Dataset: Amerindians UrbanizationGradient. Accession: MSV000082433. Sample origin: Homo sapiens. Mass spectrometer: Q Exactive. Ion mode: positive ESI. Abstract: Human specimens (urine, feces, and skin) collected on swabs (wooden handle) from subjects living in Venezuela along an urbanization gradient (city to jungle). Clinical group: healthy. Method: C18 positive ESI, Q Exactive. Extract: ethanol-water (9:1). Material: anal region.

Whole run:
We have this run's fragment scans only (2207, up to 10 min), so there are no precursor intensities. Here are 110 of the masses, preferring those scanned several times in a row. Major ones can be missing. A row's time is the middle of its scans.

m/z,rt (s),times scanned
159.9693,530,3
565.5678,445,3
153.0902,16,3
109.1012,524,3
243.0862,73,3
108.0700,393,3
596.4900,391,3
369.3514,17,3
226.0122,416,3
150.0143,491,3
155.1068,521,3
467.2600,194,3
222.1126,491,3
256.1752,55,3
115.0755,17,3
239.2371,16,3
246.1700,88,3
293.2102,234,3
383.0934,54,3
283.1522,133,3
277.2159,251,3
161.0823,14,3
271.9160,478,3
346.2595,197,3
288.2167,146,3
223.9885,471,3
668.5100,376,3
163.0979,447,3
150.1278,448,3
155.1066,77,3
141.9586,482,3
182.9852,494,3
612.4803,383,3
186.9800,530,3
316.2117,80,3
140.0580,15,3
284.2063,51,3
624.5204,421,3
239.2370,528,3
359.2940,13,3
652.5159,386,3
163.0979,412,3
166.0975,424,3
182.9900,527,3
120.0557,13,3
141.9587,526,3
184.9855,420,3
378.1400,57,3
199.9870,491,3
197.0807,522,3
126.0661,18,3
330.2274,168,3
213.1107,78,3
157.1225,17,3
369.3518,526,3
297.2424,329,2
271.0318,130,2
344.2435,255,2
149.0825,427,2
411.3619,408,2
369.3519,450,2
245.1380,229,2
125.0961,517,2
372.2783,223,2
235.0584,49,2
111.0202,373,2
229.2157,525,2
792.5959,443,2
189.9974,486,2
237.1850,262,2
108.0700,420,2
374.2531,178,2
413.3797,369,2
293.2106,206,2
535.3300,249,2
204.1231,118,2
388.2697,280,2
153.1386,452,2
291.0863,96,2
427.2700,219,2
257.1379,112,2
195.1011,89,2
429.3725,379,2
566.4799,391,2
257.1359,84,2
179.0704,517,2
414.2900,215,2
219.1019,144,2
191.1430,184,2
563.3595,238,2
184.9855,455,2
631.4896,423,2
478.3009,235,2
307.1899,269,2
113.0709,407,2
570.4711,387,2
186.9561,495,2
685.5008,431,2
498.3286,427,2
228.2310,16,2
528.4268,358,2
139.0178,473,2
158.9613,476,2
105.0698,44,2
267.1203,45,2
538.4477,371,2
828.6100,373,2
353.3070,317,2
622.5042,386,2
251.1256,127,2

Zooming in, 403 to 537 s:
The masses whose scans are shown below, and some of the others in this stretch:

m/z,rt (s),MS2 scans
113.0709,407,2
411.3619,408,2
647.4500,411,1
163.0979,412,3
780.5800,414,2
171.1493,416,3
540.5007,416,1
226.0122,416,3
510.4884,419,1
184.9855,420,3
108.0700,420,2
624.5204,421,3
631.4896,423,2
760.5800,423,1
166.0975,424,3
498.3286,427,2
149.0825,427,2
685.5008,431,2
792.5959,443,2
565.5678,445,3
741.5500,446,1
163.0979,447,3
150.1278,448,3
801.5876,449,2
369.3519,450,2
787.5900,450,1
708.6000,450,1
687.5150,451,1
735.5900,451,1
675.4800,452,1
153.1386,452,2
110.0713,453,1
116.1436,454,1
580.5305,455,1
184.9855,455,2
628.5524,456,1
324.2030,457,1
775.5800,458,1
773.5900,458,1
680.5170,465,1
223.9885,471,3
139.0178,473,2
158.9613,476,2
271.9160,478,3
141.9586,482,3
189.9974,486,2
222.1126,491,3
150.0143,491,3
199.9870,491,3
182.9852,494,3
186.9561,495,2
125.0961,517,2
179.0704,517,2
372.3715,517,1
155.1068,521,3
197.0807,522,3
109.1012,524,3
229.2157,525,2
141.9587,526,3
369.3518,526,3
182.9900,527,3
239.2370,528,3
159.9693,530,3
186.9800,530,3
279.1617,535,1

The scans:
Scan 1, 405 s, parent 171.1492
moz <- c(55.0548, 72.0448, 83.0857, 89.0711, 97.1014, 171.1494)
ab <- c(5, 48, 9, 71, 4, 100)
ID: Ion C9H19N2O+, likely [M+H]+ of C9H18N2O; structure open. (p = 0.90).
Candidates for C9H18N2O [M+H]+, with the chance of each: 3-Cyclohexyl-1,1-dimethylurea, CN(C)C(=O)NC1CCCCC1, p=28%; something else, p=72%
Peak assignments: 171.1494 = C9H19N2O+ (precursor); 97.1014 = C7H13+; 89.0711 = C3H9N2O+; 83.0857 = C6H11+; 72.0448 = C3H6NO+; 55.0548 = C4H7+

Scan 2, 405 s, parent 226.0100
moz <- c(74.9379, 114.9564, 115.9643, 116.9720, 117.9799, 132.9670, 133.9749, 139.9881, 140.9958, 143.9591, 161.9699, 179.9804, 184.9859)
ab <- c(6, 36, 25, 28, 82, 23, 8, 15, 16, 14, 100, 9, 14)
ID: Reads as inorganic or metal-containing ion. (p = 0.80)

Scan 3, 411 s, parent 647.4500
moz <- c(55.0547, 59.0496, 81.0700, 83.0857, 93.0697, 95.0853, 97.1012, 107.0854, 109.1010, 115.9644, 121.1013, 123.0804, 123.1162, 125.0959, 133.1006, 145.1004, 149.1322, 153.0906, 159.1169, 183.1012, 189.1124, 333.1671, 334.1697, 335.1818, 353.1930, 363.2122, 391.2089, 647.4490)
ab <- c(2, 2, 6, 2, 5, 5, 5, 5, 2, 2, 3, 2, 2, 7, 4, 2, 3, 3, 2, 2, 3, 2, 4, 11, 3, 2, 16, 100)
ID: Ion C36H64NaO8+, likely [M+Na]+ of C36H64O8; structure open. (p = 0.93).
Peak assignments: 647.4490 = C36H64NaO8+ (precursor); 391.2089 = C20H32NaO6+; 353.1930 = C17H30NaO6+; 333.1671 = C17H26NaO5+; 189.1124 = C9H17O4+; 183.1012 = C10H15O3+; 159.1169 = C12H15+; 153.0906 = C9H13O2+; 149.1322 = C11H17+; 145.1004 = C11H13+; 123.1162 = C9H15+; 109.1010 = C8H13+; 107.0854 = C8H11+; 97.1012 = C7H13+; 95.0853 = C7H11+; 93.0697 = C7H9+; 83.0857 = C6H11+; 81.0700 = C6H9+; 59.0496 = C3H7O+; 55.0547 = C4H7+

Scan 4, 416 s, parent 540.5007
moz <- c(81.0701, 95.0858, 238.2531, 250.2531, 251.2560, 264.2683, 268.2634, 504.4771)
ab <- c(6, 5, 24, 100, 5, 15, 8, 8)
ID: Ion formula C33H66NO4+; adduct and structure open. (p = 1.00).
Peak assignments: 504.4771 = C33H62NO2+; 268.2634 = C17H34NO+; 264.2683 = C18H34N+; 250.2531 = C17H32N+; 238.2531 = C16H32N+; 95.0858 = C7H11+; 81.0701 = C6H9+

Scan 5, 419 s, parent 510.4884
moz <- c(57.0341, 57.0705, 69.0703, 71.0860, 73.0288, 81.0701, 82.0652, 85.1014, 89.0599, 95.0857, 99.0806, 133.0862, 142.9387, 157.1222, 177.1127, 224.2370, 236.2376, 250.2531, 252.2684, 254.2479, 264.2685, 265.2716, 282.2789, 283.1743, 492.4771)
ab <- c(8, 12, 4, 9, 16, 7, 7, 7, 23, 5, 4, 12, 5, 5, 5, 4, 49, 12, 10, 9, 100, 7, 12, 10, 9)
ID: Cer 32:1;O2, C32H63NO3, [M+H]+; ceramide by its class-specific fragments.
Peak assignments: 492.4771 = C32H62NO2+; 282.2789 = C18H36NO+; 264.2685 = C18H34N+; 254.2479 = C16H32NO+; 252.2684 = C17H34N+; 250.2531 = C17H32N+; 236.2376 = C16H30N+; 224.2370 = C15H30N+; 157.1222 = C9H17O2+; 99.0806 = C6H11O+; 95.0857 = C7H11+; 85.1014 = C6H13+; 82.0652 = C5H8N+; 81.0701 = C6H9+; 73.0288 = C3H5O2+; 71.0860 = C5H11+; 69.0703 = C5H9+; 57.0705 = C4H9+; 57.0341 = C3H5O+

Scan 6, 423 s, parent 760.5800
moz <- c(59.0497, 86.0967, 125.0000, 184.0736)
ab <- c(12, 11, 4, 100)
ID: Ion formula C42H83NO8P+; adduct and structure open. (p = 0.96). Class: Glycerophospholipids.
Peak assignments: 184.0736 = C5H15NO4P+; 125.0000 = C2H6O4P+; 86.0967 = C5H12N+; 59.0497 = C3H7O+

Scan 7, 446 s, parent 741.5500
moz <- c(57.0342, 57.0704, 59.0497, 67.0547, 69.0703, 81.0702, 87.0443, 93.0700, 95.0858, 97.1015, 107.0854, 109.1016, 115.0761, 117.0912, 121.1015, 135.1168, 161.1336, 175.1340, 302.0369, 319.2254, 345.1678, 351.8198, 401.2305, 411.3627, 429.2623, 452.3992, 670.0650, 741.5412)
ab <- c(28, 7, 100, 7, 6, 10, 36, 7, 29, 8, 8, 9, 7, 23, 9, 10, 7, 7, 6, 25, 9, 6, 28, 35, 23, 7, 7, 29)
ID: Ion formula probably C41H78N2O7P+. Another ion of the same compound would help confirm this. (p = 0.53).
Peak assignments: 411.3627 = C29H47O+; 319.2254 = C20H31O3+; 175.1340 = C9H19O3+; 161.1336 = C12H17+; 135.1168 = C10H15+; 117.0912 = C6H13O2+; 115.0761 = C6H11O2+; 109.1016 = C8H13+; 107.0854 = C8H11+; 97.1015 = C7H13+; 95.0858 = C7H11+; 93.0700 = C7H9+; 87.0443 = C4H7O2+; 81.0702 = C6H9+; 69.0703 = C5H9+; 67.0547 = C5H7+; 59.0497 = C3H7O+; 57.0704 = C4H9+; 57.0342 = C3H5O+

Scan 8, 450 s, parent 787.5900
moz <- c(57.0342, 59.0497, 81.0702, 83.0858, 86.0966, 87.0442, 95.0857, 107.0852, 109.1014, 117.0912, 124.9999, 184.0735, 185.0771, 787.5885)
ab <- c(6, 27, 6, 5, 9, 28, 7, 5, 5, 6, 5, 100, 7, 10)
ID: By mass alone: 109.1014 C8H13+, 95.0857 C7H11+, 87.0442 C4H7O2+, 86.0966 C5H12N+, 81.0702 C6H9+, 59.0497 C3H7O+, 57.0342 C3H5O+.

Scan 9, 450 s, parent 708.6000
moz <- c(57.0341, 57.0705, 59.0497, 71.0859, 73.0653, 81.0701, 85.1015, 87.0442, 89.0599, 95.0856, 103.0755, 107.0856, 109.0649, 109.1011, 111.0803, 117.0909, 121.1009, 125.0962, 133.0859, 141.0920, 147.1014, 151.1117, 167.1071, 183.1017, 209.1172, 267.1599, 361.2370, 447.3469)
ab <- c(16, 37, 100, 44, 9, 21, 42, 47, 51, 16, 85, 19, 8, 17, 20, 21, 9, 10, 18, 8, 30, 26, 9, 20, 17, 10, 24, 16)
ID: By mass alone: 141.0920 C8H13O2+, 109.1011 C8H13+, 107.0856 C8H11+, 95.0856 C7H11+, 89.0599 C4H9O2+, 87.0442 C4H7O2+, 85.1015 C6H13+, 81.0701 C6H9+, 73.0653 C4H9O+, 71.0859 C5H11+, 59.0497 C3H7O+, 57.0705 C4H9+, 57.0341 C3H5O+. Candidate ion formulas, none certain: C39H82NO9+ 0.13.

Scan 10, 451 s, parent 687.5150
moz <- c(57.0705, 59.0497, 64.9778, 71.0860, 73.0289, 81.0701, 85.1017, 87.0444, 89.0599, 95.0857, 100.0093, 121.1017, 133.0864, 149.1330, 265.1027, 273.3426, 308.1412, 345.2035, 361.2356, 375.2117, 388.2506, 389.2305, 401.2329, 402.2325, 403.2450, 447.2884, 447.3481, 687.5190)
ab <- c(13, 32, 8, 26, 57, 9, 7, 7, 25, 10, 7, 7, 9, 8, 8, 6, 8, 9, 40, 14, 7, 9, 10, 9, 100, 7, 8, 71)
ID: By mass alone: 149.1330 C11H17+, 95.0857 C7H11+, 89.0599 C4H9O2+, 87.0444 C4H7O2+, 85.1017 C6H13+, 81.0701 C6H9+, 73.0289 C3H5O2+, 71.0860 C5H11+, 59.0497 C3H7O+, 57.0705 C4H9+. Candidate ion formulas, none certain: C40H72NaO7+ 0.15.

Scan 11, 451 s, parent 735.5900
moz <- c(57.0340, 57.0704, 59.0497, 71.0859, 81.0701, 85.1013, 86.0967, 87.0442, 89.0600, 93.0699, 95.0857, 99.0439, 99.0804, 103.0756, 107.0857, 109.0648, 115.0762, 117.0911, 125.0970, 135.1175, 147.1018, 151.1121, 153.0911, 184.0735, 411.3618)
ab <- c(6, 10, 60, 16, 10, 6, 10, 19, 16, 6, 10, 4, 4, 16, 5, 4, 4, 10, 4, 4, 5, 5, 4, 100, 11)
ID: By mass alone: 107.0857 C8H11+, 95.0857 C7H11+, 93.0699 C7H9+, 89.0600 C4H9O2+, 87.0442 C4H7O2+, 86.0967 C5H12N+, 85.1013 C6H13+, 81.0701 C6H9+, 71.0859 C5H11+, 59.0497 C3H7O+, 57.0704 C4H9+, 57.0340 C3H5O+.

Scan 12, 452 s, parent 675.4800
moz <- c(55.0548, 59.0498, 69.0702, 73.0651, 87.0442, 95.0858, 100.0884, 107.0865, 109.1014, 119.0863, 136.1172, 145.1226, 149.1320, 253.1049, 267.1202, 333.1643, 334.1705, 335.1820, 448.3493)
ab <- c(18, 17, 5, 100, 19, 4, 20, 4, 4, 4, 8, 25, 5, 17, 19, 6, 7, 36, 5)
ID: By mass alone: 87.0442 C4H7O2+, 73.0651 C4H9O+, 59.0498 C3H7O+, 55.0548 C4H7+. Candidate ion formulas, none certain: C38H68NaO8+ 0.22.

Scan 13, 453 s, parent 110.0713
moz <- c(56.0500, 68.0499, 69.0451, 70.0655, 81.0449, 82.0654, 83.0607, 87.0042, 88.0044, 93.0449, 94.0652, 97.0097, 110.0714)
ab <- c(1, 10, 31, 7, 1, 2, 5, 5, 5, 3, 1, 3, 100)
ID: Ion formula C5H8N3+; adduct and structure open. (p = 1.00).
Peak assignments: 110.0714 = C5H8N3+ (precursor); 93.0449 = C5H5N2+; 83.0607 = C4H7N2+; 81.0449 = C4H5N2+; 70.0655 = C4H8N+; 69.0451 = C3H5N2+; 68.0499 = C4H6N+; 56.0500 = C3H6N+

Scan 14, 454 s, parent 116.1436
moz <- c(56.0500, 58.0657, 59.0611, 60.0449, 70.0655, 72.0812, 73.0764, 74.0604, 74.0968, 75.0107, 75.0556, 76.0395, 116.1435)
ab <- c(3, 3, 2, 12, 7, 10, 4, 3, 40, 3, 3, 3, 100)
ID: Ion C7H18N+, likely [M+H]+ of C7H17N; structure open. (p = 0.92). Class: Organonitrogen compounds.
Peak assignments: 116.1435 = C7H18N+ (precursor); 74.0968 = C4H12N+; 72.0812 = C4H10N+; 58.0657 = C3H8N+

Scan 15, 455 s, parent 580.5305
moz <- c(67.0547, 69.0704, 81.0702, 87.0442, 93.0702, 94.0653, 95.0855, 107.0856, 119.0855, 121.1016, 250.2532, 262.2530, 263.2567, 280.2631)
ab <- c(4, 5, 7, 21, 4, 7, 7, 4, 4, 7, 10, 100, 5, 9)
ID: Ion C36H70NO4+, likely [M+H]+ of C36H69NO4; structure open. (p = 0.99). Class: Fatty Acyls.
Peak assignments: 280.2631 = C18H34NO+; 262.2530 = C18H32N+; 250.2532 = C17H32N+; 119.0855 = C9H11+; 107.0856 = C8H11+; 95.0855 = C7H11+; 94.0653 = C6H8N+; 93.0702 = C7H9+; 87.0442 = C4H7O2+; 81.0702 = C6H9+; 69.0704 = C5H9+; 67.0547 = C5H7+

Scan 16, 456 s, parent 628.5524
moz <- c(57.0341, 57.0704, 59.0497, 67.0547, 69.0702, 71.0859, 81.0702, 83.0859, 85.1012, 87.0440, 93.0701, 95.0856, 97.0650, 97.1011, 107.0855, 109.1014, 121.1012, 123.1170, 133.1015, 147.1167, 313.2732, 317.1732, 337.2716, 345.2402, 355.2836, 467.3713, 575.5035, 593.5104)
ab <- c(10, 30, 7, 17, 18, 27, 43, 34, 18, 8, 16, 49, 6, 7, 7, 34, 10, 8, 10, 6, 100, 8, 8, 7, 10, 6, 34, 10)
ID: Ion formula probably C37H74NO6+.
Peak assignments: 575.5035 = C37H67O4+; 355.2836 = C21H39O4+; 313.2732 = C19H37O3+; 147.1167 = C11H15+; 123.1170 = C9H15+; 109.1014 = C8H13+; 107.0855 = C8H11+; 97.1011 = C7H13+; 97.0650 = C6H9O+; 95.0856 = C7H11+; 93.0701 = C7H9+; 87.0440 = C4H7O2+; 85.1012 = C6H13+; 83.0859 = C6H11+; 81.0702 = C6H9+; 71.0859 = C5H11+; 69.0702 = C5H9+; 67.0547 = C5H7+; 59.0497 = C3H7O+; 57.0704 = C4H9+; 57.0341 = C3H5O+

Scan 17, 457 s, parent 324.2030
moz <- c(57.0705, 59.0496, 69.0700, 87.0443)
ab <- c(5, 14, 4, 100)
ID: Ion C14H30NO7+, likely [M+NH4]+ of C14H26O7; structure open. (p = 0.74).
Peak assignments: 87.0443 = C4H7O2+; 69.0700 = C5H9+; 59.0496 = C3H7O+; 57.0705 = C4H9+

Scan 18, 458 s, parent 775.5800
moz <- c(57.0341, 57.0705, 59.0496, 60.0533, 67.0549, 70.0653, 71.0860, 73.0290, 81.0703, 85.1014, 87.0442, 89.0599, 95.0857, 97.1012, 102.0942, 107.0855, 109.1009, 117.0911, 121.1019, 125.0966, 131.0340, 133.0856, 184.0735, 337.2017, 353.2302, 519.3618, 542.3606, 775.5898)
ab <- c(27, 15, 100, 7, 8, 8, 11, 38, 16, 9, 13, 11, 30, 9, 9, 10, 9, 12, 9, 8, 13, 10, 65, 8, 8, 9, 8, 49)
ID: Ion formula probably C45H80N2O6P+. This scan alone may not settle the call. (p = 0.63).
Peak assignments: 542.3606 = C29H53NO6P+; 519.3618 = C31H52O4P+; 184.0735 = C5H15NO4P+; 117.0911 = C6H13O2+; 109.1009 = C8H13+; 107.0855 = C8H11+; 97.1012 = C7H13+; 95.0857 = C7H11+; 87.0442 = C4H7O2+; 85.1014 = C6H13+; 81.0703 = C6H9+; 73.0290 = C3H5O2+; 71.0860 = C5H11+; 70.0653 = C4H8N+; 67.0549 = C5H7+; 59.0496 = C3H7O+; 57.0705 = C4H9+; 57.0341 = C3H5O+

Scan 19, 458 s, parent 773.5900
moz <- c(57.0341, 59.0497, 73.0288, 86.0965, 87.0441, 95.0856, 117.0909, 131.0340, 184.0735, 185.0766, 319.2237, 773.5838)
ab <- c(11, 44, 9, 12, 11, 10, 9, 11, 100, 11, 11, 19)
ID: By mass alone: 95.0856 C7H11+, 87.0441 C4H7O2+, 86.0965 C5H12N+, 73.0288 C3H5O2+, 59.0497 C3H7O+, 57.0341 C3H5O+.

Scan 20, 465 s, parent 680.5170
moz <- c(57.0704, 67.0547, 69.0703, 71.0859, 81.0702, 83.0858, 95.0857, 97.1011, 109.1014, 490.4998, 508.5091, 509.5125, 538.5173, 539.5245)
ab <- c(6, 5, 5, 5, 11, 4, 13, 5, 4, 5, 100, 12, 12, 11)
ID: By mass alone: 95.0857 C7H11+, 81.0702 C6H9+, 71.0859 C5H11+, 67.0547 C5H7+, 57.0704 C4H9+.

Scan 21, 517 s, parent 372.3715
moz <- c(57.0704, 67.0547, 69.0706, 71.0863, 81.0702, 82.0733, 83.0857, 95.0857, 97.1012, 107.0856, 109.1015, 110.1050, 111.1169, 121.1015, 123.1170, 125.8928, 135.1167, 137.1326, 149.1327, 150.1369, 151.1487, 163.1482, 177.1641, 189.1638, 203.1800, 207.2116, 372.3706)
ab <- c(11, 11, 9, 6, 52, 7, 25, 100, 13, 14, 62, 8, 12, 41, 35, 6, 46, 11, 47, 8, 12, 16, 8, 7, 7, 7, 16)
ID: Ion formula probably C27H47+. What was isolated is the M+1 isotope of that ion. (p = 0.77)

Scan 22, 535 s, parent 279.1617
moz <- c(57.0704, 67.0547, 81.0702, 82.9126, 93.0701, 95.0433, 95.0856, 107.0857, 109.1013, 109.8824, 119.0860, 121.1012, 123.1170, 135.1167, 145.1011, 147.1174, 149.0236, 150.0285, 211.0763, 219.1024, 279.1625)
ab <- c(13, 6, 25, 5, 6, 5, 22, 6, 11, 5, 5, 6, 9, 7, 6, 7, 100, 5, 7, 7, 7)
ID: By mass alone: 147.1174 C11H15+, 145.1011 C11H13+, 135.1167 C10H15+, 123.1170 C9H15+, 109.1013 C8H13+, 107.0857 C8H11+, 95.0856 C7H11+, 93.0701 C7H9+, 81.0702 C6H9+, 67.0547 C5H7+, 57.0704 C4H9+. Candidate ion formulas, none certain: C13H27O4S+ 0.46.

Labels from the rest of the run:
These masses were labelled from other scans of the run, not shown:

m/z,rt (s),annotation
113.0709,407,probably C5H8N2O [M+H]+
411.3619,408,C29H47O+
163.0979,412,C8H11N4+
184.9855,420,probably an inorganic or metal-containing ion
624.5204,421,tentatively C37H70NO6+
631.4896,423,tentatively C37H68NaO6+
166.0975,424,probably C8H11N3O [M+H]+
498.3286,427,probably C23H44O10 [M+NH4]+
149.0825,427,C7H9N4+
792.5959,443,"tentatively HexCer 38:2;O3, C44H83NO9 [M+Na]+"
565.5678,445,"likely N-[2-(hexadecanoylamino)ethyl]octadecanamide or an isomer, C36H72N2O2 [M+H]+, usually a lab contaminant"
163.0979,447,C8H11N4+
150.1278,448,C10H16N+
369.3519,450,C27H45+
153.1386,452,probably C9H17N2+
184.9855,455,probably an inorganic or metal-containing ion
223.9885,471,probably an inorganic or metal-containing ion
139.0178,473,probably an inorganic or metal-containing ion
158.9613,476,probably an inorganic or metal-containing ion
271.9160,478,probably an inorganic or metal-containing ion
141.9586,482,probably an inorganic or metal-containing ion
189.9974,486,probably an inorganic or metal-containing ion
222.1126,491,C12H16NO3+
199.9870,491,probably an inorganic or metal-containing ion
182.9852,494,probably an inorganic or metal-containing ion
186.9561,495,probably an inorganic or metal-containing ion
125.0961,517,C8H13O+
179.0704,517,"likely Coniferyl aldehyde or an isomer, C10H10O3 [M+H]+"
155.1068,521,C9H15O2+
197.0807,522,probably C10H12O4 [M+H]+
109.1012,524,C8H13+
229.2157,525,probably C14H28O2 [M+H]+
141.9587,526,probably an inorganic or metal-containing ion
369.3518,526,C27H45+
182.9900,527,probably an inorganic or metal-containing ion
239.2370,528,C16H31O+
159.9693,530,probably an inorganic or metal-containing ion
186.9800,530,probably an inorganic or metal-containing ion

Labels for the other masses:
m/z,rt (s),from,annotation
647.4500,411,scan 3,probably C36H64O8 [M+Na]+
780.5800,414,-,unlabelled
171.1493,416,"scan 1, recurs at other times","probably C9H18N2O [M+H]+ (perhaps background, or a peak's tail)"
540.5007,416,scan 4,C33H66NO4+
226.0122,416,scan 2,probably an inorganic or metal-containing ion
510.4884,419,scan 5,"Cer 32:1;O2, C32H63NO3 [M+H]+"
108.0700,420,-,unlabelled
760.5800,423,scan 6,C42H83NO8P+
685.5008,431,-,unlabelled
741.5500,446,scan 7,tentatively C41H78N2O7P+
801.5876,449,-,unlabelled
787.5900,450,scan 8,unlabelled
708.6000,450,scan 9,unlabelled
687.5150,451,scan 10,unlabelled
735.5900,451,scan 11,unlabelled
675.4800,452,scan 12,unlabelled
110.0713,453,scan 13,C5H8N3+
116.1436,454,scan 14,probably C7H17N [M+H]+
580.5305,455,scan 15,probably C36H69NO4 [M+H]+
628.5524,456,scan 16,tentatively C37H74NO6+
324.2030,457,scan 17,probably C14H26O7 [M+NH4]+
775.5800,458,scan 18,tentatively C45H80N2O6P+
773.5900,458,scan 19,unlabelled
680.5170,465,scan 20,unlabelled
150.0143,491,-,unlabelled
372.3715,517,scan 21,perhaps an isotope peak of C27H47+
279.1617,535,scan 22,unlabelled